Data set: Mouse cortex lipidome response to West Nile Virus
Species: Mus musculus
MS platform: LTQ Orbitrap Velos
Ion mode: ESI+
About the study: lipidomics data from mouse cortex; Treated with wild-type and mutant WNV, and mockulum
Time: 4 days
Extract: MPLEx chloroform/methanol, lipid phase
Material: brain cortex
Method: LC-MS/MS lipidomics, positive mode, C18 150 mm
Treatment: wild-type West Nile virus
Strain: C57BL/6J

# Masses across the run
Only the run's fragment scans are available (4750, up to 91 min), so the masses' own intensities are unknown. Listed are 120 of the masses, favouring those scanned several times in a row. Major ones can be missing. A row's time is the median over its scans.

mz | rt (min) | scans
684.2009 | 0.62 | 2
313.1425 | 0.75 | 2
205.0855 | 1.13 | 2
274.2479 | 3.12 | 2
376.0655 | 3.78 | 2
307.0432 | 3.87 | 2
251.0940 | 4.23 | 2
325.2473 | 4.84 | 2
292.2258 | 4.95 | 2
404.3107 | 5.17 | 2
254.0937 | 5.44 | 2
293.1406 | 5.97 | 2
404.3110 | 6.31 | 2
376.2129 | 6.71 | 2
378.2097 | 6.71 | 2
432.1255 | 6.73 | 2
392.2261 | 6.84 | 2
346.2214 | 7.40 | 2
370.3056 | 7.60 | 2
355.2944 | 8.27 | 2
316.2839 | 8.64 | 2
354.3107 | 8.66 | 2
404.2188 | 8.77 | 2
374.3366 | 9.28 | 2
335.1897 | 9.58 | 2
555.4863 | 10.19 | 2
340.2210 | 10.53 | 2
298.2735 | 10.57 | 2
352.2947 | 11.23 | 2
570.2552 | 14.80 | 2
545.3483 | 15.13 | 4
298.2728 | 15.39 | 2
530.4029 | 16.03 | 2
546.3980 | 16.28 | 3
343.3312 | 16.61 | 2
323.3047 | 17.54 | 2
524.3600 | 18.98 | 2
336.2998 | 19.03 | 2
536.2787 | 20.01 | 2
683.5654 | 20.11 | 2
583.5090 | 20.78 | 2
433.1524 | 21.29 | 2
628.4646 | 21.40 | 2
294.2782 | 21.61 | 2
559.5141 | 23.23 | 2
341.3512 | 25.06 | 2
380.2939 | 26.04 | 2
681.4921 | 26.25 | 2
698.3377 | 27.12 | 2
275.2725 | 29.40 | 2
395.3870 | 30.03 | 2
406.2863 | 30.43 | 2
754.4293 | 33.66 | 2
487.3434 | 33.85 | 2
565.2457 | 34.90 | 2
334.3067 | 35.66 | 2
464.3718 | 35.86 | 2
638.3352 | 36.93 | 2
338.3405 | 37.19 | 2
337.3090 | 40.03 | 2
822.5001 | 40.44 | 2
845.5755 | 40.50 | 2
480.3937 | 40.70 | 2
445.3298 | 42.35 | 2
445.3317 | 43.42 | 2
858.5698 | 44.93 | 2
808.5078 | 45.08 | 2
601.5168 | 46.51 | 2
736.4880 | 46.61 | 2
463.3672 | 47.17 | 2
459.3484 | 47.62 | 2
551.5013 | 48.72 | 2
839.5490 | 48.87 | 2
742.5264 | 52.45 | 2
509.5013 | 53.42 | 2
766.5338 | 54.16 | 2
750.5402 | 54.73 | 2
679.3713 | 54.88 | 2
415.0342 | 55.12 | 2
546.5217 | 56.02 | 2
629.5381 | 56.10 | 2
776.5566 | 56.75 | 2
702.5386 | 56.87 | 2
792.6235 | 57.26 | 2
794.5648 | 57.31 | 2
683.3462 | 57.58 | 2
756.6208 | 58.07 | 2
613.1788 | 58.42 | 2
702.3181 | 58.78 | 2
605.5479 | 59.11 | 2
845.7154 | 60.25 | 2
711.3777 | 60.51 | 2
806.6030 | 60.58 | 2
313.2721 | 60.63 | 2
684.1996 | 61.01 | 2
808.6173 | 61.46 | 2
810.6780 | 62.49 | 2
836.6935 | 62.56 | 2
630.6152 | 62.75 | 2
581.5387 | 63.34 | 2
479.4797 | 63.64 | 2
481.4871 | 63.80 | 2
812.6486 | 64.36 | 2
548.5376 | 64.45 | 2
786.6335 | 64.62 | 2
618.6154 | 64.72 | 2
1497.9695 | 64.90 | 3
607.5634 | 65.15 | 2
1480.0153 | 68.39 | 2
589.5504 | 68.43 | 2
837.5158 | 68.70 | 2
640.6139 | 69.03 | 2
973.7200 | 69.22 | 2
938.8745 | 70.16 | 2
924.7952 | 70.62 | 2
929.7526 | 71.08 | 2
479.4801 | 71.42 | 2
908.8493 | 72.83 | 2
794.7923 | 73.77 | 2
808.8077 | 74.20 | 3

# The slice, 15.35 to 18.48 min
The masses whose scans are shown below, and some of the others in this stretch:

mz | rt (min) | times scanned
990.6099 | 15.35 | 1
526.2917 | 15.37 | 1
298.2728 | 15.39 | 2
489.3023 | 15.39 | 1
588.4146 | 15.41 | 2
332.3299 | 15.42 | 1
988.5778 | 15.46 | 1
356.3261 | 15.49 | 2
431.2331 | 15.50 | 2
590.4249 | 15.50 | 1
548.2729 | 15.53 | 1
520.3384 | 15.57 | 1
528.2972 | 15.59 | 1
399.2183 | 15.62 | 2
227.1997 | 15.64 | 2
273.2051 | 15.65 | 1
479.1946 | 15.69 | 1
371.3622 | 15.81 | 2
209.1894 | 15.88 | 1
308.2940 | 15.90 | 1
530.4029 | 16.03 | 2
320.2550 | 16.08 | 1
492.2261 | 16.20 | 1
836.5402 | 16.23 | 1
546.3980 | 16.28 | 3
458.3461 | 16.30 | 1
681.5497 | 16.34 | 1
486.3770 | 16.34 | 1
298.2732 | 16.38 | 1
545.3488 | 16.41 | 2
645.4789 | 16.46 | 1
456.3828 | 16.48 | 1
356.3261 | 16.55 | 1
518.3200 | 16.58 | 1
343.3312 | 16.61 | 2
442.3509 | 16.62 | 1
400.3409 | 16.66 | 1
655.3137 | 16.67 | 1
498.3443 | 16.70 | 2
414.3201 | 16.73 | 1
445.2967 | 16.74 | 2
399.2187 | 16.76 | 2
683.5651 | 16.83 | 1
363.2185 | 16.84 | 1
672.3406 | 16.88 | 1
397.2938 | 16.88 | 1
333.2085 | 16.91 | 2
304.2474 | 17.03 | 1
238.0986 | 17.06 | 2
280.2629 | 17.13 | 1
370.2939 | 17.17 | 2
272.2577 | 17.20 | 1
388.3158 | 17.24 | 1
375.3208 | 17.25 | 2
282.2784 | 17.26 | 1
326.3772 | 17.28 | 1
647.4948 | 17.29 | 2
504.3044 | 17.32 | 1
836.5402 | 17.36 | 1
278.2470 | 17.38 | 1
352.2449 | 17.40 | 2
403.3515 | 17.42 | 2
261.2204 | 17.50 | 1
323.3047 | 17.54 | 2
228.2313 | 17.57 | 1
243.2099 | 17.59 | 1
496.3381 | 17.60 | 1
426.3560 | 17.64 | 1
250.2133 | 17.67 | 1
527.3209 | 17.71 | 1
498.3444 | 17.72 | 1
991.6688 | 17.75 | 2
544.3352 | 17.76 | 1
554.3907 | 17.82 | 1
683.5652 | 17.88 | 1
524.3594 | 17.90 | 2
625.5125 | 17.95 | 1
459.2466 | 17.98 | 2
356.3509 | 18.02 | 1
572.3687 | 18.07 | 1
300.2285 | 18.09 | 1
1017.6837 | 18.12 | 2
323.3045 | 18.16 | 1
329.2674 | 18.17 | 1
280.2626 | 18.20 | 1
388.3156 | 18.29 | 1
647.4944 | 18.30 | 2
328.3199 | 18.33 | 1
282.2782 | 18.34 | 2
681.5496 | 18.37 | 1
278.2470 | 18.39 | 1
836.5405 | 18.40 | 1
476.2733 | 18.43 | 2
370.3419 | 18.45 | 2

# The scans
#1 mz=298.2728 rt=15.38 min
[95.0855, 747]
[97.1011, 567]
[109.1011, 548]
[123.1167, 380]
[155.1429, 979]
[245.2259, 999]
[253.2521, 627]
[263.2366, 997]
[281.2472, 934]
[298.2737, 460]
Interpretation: The ion is C18H36NO2+. Confidence 1.00. Likely class: Fatty Acyls.
Assigned peaks:
  298.2737 = C18H36NO2+ (precursor)
  281.2472 = C18H33O2+ loss of NH3
  263.2366 = C18H31O+ loss of H2O + NH3
  253.2521 = C17H33O+ loss of CH3NO
  245.2259 = C18H29+ loss of 2 H2O + NH3
  155.1429 = C10H19O+ loss of C8H17NO
  123.1167 = C9H15+ loss of C9H21NO2
  109.1011 = C8H13+ loss of C10H23NO2
  97.1011 = C7H13+
  95.0855 = C7H11+
Candidates for C18H35NO2 [M+H]+, with the chance of each:
  CCCCCCCCCC(=O)CCCCCCCC(N)=O (in silico) 0.13
  10-oxooctadecanamide, CCCCCCCCC(=O)CCCCCCCCC(N)=O 0.03
  other 0.84

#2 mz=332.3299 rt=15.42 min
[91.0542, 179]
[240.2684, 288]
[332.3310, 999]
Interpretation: Benzyl-dimethyl-tetradecylammonium, CCCCCCCCCCCCCC[N+](C)(C)Cc1ccccc1 or a close isomer (C23H42N, [M]+). Confidence 0.97.
Assigned peaks:
  332.3310 = C23H42N+ (precursor)
  240.2684 = C16H34N+ loss of C7H8
  91.0542 = C7H7+

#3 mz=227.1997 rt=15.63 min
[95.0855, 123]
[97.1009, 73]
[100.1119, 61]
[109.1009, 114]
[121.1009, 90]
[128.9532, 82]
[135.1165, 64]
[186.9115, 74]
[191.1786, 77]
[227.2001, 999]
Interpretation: Likely formula C14H26O2 ([M+H]+, ion C14H27O2+). Confidence 0.92.
Assigned peaks:
  227.2001 = C14H27O2+ (precursor)
  191.1786 = C14H23+ loss of 2 H2O
  121.1009 = C9H13+
  109.1009 = C8H13+ loss of C6H14O2
  97.1009 = C7H13+ loss of C7H14O2
  95.0855 = C7H11+ loss of C7H16O2

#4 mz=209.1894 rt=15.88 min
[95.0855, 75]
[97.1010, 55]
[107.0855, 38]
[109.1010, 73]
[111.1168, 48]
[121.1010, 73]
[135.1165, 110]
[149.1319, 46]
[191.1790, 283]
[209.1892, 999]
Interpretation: The ion is C14H25O+. Confidence 1.00.
Assigned peaks:
  209.1892 = C14H25O+ (precursor)
  191.1790 = C14H23+ loss of H2O
  149.1319 = C11H17+ loss of C3H8O
  135.1165 = C10H15+ loss of C4H10O
  121.1010 = C9H13+ loss of C5H12O
  111.1168 = C8H15+ loss of C6H10O
  109.1010 = C8H13+ loss of C6H12O
  107.0855 = C8H11+ loss of C6H14O
  97.1010 = C7H13+ loss of C7H12O
  95.0855 = C7H11+ loss of C7H14O

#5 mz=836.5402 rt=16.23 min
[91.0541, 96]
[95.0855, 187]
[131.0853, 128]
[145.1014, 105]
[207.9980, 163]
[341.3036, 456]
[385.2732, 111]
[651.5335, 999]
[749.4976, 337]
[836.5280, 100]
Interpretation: PS 40:6, C46H78NO10P, [M+H]+; phosphatidylserine by its class-specific fragments.
Assigned peaks:
  385.2732 = C25H37O3+
  341.3036 = C21H41O3+
  145.1014 = C11H13+
  131.0853 = C10H11+
  95.0855 = C7H11+
  91.0541 = C7H7+

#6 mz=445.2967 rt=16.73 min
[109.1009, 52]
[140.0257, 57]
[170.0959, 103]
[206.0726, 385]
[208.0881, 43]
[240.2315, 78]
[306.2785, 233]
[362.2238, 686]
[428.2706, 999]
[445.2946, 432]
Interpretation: Mass differences fit NH3 to 428.2706. Small ions: 170.0959 C12H12N+, 109.1009 C8H13+. Ranked ion formulas (unconfirmed): C27H42ClN2O+ 0.41; C25H41N4OS+ 0.28. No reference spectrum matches.

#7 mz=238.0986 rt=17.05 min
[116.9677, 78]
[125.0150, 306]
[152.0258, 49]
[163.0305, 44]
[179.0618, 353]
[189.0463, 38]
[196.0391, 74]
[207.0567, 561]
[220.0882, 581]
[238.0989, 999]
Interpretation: Ketamine, CNC1(c2ccccc2Cl)CCCCC1=O or a close isomer (C13H16ClNO, [M+H]+). Confidence 0.95. Likely class: Benzene and substituted derivatives.
Assigned peaks:
  238.0989 = C13H17ClNO+ (precursor)
  220.0882 = C13H15ClN+ loss of H2O
  207.0567 = C12H12ClO+ loss of CH5N
  189.0463 = C12H10Cl+
  179.0618 = C11H12Cl+ loss of C2H5NO
  163.0305 = C10H8Cl+ loss of C3H9NO
  152.0258 = C8H7ClN+ loss of C5H10O
  125.0150 = C7H6Cl+ loss of C6H11NO
Candidates for C13H16ClNO [M+H]+, with the chance of each:
  Ketamine, CNC1(c2ccccc2Cl)CCCCC1=O 0.46
  other 0.54

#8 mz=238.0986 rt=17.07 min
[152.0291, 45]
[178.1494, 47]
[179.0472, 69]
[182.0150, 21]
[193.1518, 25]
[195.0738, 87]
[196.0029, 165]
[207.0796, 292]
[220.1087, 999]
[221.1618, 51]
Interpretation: The ion is C13H17ClNO+. This scan alone may not settle the call. Some main peaks are unassigned, so the spectrum may be mixed.

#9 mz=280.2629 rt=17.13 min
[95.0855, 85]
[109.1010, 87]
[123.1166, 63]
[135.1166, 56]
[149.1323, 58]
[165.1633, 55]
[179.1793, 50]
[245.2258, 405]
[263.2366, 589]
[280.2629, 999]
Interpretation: The ion is C18H34NO+. Confidence 1.00. Likely class: Fatty Acyls.
Assigned peaks:
  280.2629 = C18H34NO+ (precursor)
  263.2366 = C18H31O+ loss of NH3
  245.2258 = C18H29+ loss of H2O + NH3
  179.1793 = C13H23+ loss of C5H11NO
  165.1633 = C12H21+ loss of C6H13NO
  149.1323 = C11H17+ loss of C7H17NO
  135.1166 = C10H15+ loss of C8H19NO
  123.1166 = C9H15+ loss of C9H19NO
  109.1010 = C8H13+ loss of C10H21NO
  95.0855 = C7H11+ loss of C11H23NO

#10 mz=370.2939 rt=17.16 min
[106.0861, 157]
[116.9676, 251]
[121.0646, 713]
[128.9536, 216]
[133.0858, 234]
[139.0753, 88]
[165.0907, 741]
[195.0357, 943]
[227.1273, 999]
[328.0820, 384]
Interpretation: Likely formula C21H36O4 ([M+NH4]+, ion C21H40NO4+). Confidence 0.93.
Assigned peaks:
  227.1273 = C12H19O4+ loss of C9H21N
  165.0907 = C10H13O2+
  139.0753 = C8H11O2+
  121.0646 = C8H9O+

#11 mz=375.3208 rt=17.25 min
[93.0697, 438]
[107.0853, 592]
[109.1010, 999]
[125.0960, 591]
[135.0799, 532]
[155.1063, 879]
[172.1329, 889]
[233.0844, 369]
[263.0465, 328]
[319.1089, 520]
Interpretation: Small ions: 172.1329 C9H18NO2+, 125.0960 C8H13O+, 109.1010 C8H13+, 107.0853 C8H11+, 93.0697 C7H9+. Ranked ion formulas (unconfirmed): C20H43N2O4+ 0.45. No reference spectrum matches.

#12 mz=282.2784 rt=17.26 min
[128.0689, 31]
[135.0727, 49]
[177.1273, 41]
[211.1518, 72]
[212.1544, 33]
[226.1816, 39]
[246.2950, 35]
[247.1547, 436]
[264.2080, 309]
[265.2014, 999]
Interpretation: Tentative composition C18H36NO+. Some main peaks are unassigned, so the spectrum may be mixed.

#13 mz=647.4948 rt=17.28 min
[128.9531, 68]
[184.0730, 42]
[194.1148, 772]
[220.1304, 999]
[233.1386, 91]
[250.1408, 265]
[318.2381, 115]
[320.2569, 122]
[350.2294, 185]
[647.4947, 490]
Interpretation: Likely formula C36H68N2O6 ([M+Na]+, ion C36H68N2NaO6+). Confidence 0.76.
Assigned peaks:
  647.4947 = C36H68N2NaO6+ (precursor)
  350.2294 = C18H33NNaO4+
  250.1408 = C12H21NNaO3+
  233.1386 = C11H21O5+
  220.1304 = C11H19NNaO2+
  194.1148 = C9H17NNaO2+

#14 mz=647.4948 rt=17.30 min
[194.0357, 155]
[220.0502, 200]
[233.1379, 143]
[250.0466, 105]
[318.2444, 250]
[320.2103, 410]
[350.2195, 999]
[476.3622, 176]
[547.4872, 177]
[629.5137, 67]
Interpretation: Likely formula C36H68N2O6 ([M+Na]+, ion C36H68N2NaO6+). This scan alone may not settle the call. Confidence 0.72.
Assigned peaks:
  233.1379 = C11H21O5+

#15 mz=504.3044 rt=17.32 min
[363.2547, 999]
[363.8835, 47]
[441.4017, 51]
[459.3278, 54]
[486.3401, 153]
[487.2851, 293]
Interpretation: Tentative composition C23H48NNaO7P+. This scan alone may not settle the call.

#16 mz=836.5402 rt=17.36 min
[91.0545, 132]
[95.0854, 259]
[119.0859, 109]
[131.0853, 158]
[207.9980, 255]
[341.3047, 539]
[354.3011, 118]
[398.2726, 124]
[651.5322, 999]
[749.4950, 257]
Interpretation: Level 3: PS 40:6 | C46H78NO10P | [M+H]+. Only the total of carbons and double bonds is known.
Assigned peaks:
  354.3011 = C21H40NO3+
  341.3047 = C21H41O3+
  131.0853 = C10H11+
  119.0859 = C9H11+
  95.0854 = C7H11+
  91.0545 = C7H7+

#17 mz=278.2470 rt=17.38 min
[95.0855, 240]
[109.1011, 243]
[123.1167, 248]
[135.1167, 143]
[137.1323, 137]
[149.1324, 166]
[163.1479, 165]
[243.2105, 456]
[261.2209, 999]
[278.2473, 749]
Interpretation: The ion is C18H32NO+. Confidence 0.98.
Assigned peaks:
  278.2473 = C18H32NO+ (precursor)
  261.2209 = C18H29O+ loss of NH3
  243.2105 = C18H27+ loss of H2O + NH3
  163.1479 = C12H19+ loss of C6H13NO
  149.1324 = C11H17+ loss of C7H15NO
  137.1323 = C10H17+ loss of C8H15NO
  135.1167 = C10H15+ loss of C8H17NO
  123.1167 = C9H15+ loss of C9H17NO
  109.1011 = C8H13+ loss of C10H19NO
  95.0855 = C7H11+ loss of C11H21NO

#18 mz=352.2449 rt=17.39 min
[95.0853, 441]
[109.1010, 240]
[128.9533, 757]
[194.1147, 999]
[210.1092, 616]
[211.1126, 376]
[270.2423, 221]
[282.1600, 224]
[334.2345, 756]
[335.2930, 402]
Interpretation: Mass differences fit H2O to 334.2345. Small ions: 109.1010 C8H13+, 95.0853 C7H11+. Formula: undetermined. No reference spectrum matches.

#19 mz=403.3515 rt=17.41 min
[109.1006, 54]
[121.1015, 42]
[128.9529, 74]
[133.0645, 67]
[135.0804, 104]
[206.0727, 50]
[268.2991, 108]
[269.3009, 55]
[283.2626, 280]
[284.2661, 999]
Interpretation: Small ions: 135.0804 C9H11O+, 109.1006 C8H13+. Formula: undetermined. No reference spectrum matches.

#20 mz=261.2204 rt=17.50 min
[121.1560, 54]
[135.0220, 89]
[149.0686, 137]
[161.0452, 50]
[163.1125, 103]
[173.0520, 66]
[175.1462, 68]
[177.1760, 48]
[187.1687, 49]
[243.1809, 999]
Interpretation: The ion is C18H29O+. This scan alone may not settle the call. Some main peaks are unassigned, so the spectrum may be mixed.

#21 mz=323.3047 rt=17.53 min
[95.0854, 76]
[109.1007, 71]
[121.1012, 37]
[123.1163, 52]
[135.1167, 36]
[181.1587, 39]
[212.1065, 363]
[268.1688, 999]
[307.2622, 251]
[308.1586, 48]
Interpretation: Tentative composition C20H39N2O+. This scan alone may not settle the call. Some main peaks are unassigned, so the spectrum may be mixed.

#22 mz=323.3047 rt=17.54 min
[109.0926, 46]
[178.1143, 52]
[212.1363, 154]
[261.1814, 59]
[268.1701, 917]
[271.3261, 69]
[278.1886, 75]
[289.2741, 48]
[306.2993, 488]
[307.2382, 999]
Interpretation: Tentative composition C20H39N2O+. This scan alone may not settle the call. Some main peaks are unassigned, so the spectrum may be mixed.

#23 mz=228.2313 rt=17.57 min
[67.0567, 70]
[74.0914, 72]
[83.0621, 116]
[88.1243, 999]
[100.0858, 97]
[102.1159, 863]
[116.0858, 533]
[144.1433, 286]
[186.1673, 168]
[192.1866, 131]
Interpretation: Tentative composition C14H30NO+. This scan alone may not settle the call. Some main peaks are unassigned, so the spectrum may be mixed.

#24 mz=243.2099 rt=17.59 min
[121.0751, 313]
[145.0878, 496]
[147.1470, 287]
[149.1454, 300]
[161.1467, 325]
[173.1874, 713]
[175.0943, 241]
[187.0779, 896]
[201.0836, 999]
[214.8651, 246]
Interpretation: The ion is C18H27+. This scan alone may not settle the call. Some main peaks are unassigned, so the spectrum may be mixed.

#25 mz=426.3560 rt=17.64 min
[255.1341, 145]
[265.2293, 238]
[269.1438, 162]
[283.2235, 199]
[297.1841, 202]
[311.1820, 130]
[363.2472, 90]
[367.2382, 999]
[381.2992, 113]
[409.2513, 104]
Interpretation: The ion is C25H48NO4+. This scan alone may not settle the call. Some main peaks are unassigned, so the spectrum may be mixed.

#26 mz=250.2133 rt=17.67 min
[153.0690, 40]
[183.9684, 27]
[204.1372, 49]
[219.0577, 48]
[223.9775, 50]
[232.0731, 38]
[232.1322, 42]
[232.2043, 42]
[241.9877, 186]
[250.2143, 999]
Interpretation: Tentative composition C14H29NNaO+. This ion alone may not settle the call.

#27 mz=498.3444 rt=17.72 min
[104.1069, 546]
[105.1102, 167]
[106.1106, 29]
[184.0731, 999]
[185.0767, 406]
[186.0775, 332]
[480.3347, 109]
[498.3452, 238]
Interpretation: Tentative composition C24H51NO7P+. Confidence 0.89. Likely class: Glycerophospholipids. The selected precursor is its M+2 isotope peak.

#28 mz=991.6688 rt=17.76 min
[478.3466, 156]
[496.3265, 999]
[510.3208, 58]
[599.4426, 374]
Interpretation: The ion is C48H101N2O14P2+. This scan alone may not settle the call. Confidence 0.97.
Assigned peaks:
  478.3466 = C35H44N+

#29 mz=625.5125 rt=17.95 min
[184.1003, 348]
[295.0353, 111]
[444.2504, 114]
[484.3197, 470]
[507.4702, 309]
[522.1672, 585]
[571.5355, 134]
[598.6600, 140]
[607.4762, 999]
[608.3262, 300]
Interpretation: Tentative composition C36H69N2O6+. This ion alone may not settle the call.

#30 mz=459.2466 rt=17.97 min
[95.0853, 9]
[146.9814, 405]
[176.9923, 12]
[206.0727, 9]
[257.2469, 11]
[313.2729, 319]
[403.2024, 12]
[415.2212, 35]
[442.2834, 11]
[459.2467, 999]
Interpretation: [M+Na]+ of C21H41O7P; a weak lead is C=COP(=O)(O)OCC(O)COC(=O)CCCCCCCCCCCCCCC or something close to it. Confidence 0.51. Likely class: Glycerophospholipids.
Assigned peaks:
  459.2467 = C21H41NaO7P+ (precursor)
  415.2212 = C19H37NaO6P+ loss of C2H4O
  313.2729 = C19H37O3+ loss of C2H4NaO4P
  146.9814 = C2H5NaO4P+
Candidates for C21H41O7P [M+Na]+, with the chance of each:
  C=COP(=O)(O)OCC(O)COC(=O)CCCCCCCCCCCCCCC 0.25
  CCCCCCCCCCCCCCCC(=O)OCC(O)COP1(=O)OCCO1 (in silico) 0.10
  other 0.65

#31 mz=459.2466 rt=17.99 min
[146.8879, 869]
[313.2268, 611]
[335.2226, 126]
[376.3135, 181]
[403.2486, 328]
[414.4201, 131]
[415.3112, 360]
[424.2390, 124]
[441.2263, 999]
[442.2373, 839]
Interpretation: Tentative composition C21H41NaO7P+. This scan alone may not settle the call.

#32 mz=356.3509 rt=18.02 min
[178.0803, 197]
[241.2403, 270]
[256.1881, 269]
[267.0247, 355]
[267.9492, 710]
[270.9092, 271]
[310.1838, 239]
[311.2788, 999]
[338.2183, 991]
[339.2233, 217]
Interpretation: Tentative composition C22H46NO2+. Some main peaks are unassigned, so the spectrum may be mixed.

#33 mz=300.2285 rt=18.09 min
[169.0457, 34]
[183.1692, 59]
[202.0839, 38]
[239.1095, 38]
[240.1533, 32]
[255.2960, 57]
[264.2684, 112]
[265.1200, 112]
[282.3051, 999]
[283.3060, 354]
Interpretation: The ion is C18H31NNaO+. This ion alone may not settle the call. Some main peaks are unassigned, so the spectrum may be mixed.

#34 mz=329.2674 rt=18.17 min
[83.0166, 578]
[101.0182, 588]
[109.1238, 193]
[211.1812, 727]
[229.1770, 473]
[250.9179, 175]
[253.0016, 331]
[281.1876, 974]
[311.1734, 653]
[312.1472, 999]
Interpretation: Tentative composition C19H37O4+. This scan alone may not settle the call. Some main peaks are unassigned, so the spectrum may be mixed.

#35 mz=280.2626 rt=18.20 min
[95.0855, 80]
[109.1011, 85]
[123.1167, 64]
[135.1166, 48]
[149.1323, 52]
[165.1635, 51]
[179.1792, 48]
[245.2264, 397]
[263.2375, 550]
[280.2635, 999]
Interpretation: The ion is C18H34NO+. Confidence 1.00. Likely class: Fatty Acyls.
Assigned peaks:
  280.2635 = C18H34NO+ (precursor)
  263.2375 = C18H31O+ loss of NH3
  245.2264 = C18H29+ loss of H2O + NH3
  179.1792 = C13H23+ loss of C5H11NO
  165.1635 = C12H21+ loss of C6H13NO
  149.1323 = C11H17+ loss of C7H17NO
  135.1166 = C10H15+ loss of C8H19NO
  123.1167 = C9H15+ loss of C9H19NO
  109.1011 = C8H13+ loss of C10H21NO
  95.0855 = C7H11+ loss of C11H23NO

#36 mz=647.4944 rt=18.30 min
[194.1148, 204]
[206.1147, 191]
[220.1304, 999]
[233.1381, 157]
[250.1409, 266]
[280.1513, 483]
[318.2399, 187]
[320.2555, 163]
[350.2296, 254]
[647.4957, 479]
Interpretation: Likely formula C36H68N2O6 ([M+Na]+, ion C36H68N2NaO6+). Confidence 0.76.
Assigned peaks:
  647.4957 = C36H68N2NaO6+ (precursor)
  350.2296 = C18H33NNaO4+
  320.2555 = C18H35NNaO2+
  318.2399 = C18H33NNaO2+
  280.1513 = C13H23NNaO4+
  250.1409 = C12H21NNaO3+
  233.1381 = C11H21O5+
  220.1304 = C11H19NNaO2+
  206.1147 = C10H17NNaO2+
  194.1148 = C9H17NNaO2+

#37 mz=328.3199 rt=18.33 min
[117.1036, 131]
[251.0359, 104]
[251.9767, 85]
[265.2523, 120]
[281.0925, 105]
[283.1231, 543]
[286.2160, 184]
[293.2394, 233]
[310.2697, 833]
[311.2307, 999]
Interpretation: Tentative composition C20H42NO2+. Some main peaks are unassigned, so the spectrum may be mixed.

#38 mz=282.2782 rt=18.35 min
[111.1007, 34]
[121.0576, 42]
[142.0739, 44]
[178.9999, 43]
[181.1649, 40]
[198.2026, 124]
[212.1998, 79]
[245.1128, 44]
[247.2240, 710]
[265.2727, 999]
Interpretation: Tentative composition C18H36NO+. Some main peaks are unassigned, so the spectrum may be mixed.

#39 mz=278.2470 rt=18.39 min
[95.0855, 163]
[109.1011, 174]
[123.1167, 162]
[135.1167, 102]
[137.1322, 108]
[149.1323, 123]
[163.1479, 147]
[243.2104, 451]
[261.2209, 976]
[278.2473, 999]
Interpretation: The ion is C18H32NO+. Confidence 0.98.
Assigned peaks:
  278.2473 = C18H32NO+ (precursor)
  261.2209 = C18H29O+ loss of NH3
  243.2104 = C18H27+ loss of H2O + NH3
  163.1479 = C12H19+ loss of C6H13NO
  149.1323 = C11H17+ loss of C7H15NO
  137.1322 = C10H17+ loss of C8H15NO
  135.1167 = C10H15+ loss of C8H17NO
  123.1167 = C9H15+ loss of C9H17NO
  109.1011 = C8H13+ loss of C10H19NO
  95.0855 = C7H11+ loss of C11H21NO

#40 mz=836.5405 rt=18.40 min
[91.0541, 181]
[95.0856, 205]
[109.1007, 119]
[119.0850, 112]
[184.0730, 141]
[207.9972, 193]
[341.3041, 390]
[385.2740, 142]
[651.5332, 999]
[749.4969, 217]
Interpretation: PS 40:6, C46H78NO10P, [M+H]+; phosphatidylserine by its class-specific fragments.
Assigned peaks:
  385.2740 = C25H37O3+
  341.3041 = C21H41O3+
  119.0850 = C9H11+
  109.1007 = C8H13+
  95.0856 = C7H11+
  91.0541 = C7H7+

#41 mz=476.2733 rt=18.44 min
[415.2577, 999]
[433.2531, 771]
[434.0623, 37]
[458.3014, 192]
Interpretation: Tentatively the lipid LPE 16:0 (C21H44NO7P, [M+Na]+). This scan alone may not settle the call. Confidence 0.57.
Assigned peaks:
  415.2577 = C20H41NaO5P+ loss of CH3NO2

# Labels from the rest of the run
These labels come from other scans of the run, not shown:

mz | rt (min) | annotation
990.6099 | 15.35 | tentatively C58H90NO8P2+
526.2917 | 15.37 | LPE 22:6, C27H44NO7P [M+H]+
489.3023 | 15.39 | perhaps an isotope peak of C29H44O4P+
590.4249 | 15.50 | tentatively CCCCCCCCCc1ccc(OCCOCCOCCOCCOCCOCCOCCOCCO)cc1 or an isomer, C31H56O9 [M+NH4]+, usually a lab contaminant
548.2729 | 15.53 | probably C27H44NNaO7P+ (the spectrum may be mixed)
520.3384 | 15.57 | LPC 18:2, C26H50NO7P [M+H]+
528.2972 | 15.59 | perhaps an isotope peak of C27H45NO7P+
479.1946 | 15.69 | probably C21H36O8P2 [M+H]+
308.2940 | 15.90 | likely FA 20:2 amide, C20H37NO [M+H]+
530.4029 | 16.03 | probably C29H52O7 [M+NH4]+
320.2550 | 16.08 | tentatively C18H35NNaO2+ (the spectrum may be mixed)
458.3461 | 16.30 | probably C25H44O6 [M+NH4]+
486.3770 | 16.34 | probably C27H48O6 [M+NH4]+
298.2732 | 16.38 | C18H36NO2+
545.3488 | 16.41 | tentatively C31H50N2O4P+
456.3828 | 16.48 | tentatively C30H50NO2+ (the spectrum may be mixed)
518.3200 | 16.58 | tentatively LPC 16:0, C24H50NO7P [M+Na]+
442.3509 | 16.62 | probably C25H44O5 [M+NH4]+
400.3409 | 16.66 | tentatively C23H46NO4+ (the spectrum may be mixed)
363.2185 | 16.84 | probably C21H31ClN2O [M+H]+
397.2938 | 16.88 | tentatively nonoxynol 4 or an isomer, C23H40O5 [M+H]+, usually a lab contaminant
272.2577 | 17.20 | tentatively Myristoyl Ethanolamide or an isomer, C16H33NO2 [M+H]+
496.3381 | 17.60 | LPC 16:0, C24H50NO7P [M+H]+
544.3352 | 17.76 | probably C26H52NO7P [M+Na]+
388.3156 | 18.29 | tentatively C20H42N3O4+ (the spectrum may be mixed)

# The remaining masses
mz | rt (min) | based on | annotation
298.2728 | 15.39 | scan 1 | C18H36NO2+
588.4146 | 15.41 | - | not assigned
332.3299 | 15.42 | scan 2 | Benzyl-dimethyl-tetradecylammonium or an isomer, C23H42N [M]+, usually a lab contaminant
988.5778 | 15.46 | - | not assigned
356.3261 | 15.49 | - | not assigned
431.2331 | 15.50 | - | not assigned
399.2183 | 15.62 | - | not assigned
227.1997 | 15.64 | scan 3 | probably C14H26O2 [M+H]+
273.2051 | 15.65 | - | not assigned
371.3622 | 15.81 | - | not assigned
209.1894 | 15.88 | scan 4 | C14H25O+
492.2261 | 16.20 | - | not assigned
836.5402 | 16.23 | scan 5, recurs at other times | PS 40:6, C46H78NO10P [M+H]+ (perhaps background, or a peak's tail)
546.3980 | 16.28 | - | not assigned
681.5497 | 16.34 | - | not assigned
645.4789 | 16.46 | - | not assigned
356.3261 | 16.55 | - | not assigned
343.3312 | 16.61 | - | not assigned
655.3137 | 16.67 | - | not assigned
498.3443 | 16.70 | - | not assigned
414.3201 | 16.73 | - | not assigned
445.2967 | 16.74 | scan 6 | not assigned
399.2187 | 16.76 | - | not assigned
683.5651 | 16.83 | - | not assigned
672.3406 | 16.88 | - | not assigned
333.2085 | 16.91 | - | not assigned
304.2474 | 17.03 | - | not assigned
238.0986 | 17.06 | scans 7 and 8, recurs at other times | Ketamine or an isomer, C13H16ClNO [M+H]+ (perhaps background, or a peak's tail)
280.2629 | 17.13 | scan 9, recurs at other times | C18H34NO+ (perhaps background, or a peak's tail)
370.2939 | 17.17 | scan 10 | probably C21H36O4 [M+NH4]+
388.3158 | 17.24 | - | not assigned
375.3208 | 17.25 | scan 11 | not assigned
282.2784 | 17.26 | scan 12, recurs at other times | tentatively C18H36NO+ (the spectrum may be mixed) (perhaps background, or a peak's tail)
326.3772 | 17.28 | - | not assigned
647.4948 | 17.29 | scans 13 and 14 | probably C36H68N2O6 [M+Na]+
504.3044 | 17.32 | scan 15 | tentatively C23H48NNaO7P+
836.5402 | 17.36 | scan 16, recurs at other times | PS 40:6, C46H78NO10P [M+H]+ (perhaps background, or a peak's tail)
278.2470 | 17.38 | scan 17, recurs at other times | C18H32NO+ (perhaps background, or a peak's tail)
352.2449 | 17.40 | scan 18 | not assigned
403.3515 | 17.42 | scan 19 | not assigned
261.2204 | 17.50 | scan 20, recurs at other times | probably C18H29O+ (the spectrum may be mixed) (perhaps background, or a peak's tail)
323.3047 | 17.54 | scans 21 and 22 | tentatively C20H39N2O+ (the spectrum may be mixed)
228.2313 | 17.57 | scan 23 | tentatively C14H30NO+ (the spectrum may be mixed)
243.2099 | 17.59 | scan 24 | probably C18H27+ (the spectrum may be mixed)
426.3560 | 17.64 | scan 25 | probably C25H48NO4+ (the spectrum may be mixed)
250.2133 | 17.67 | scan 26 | tentatively C14H29NNaO+
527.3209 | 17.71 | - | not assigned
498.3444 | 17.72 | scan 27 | perhaps an isotope peak of C24H51NO7P+
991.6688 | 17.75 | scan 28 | probably C48H101N2O14P2+
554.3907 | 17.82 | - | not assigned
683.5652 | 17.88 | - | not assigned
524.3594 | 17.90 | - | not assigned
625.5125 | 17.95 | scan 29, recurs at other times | tentatively C36H69N2O6+ (perhaps background, or a peak's tail)
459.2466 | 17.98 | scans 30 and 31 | tentatively C=COP(=O)(O)OCC(O)COC(=O)CCCCCCCCCCCCCCC or an isomer, C21H41O7P [M+Na]+
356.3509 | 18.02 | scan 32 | tentatively C22H46NO2+ (the spectrum may be mixed)
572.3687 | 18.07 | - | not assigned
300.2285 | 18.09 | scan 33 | probably C18H31NNaO+ (the spectrum may be mixed)
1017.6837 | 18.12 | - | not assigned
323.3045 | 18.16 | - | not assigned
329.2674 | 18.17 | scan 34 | tentatively C19H37O4+ (the spectrum may be mixed)
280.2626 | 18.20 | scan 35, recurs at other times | C18H34NO+ (perhaps background, or a peak's tail)
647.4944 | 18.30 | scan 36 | probably C36H68N2O6 [M+Na]+
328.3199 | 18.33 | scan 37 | tentatively C20H42NO2+ (the spectrum may be mixed)
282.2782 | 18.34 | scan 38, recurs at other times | tentatively C18H36NO+ (the spectrum may be mixed) (perhaps background, or a peak's tail)
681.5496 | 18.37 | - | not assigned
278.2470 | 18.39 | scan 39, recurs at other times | C18H32NO+ (perhaps background, or a peak's tail)
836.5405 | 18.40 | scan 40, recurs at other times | PS 40:6, C46H78NO10P [M+H]+ (perhaps background, or a peak's tail)
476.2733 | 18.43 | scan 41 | tentatively LPE 16:0, C21H44NO7P [M+Na]+
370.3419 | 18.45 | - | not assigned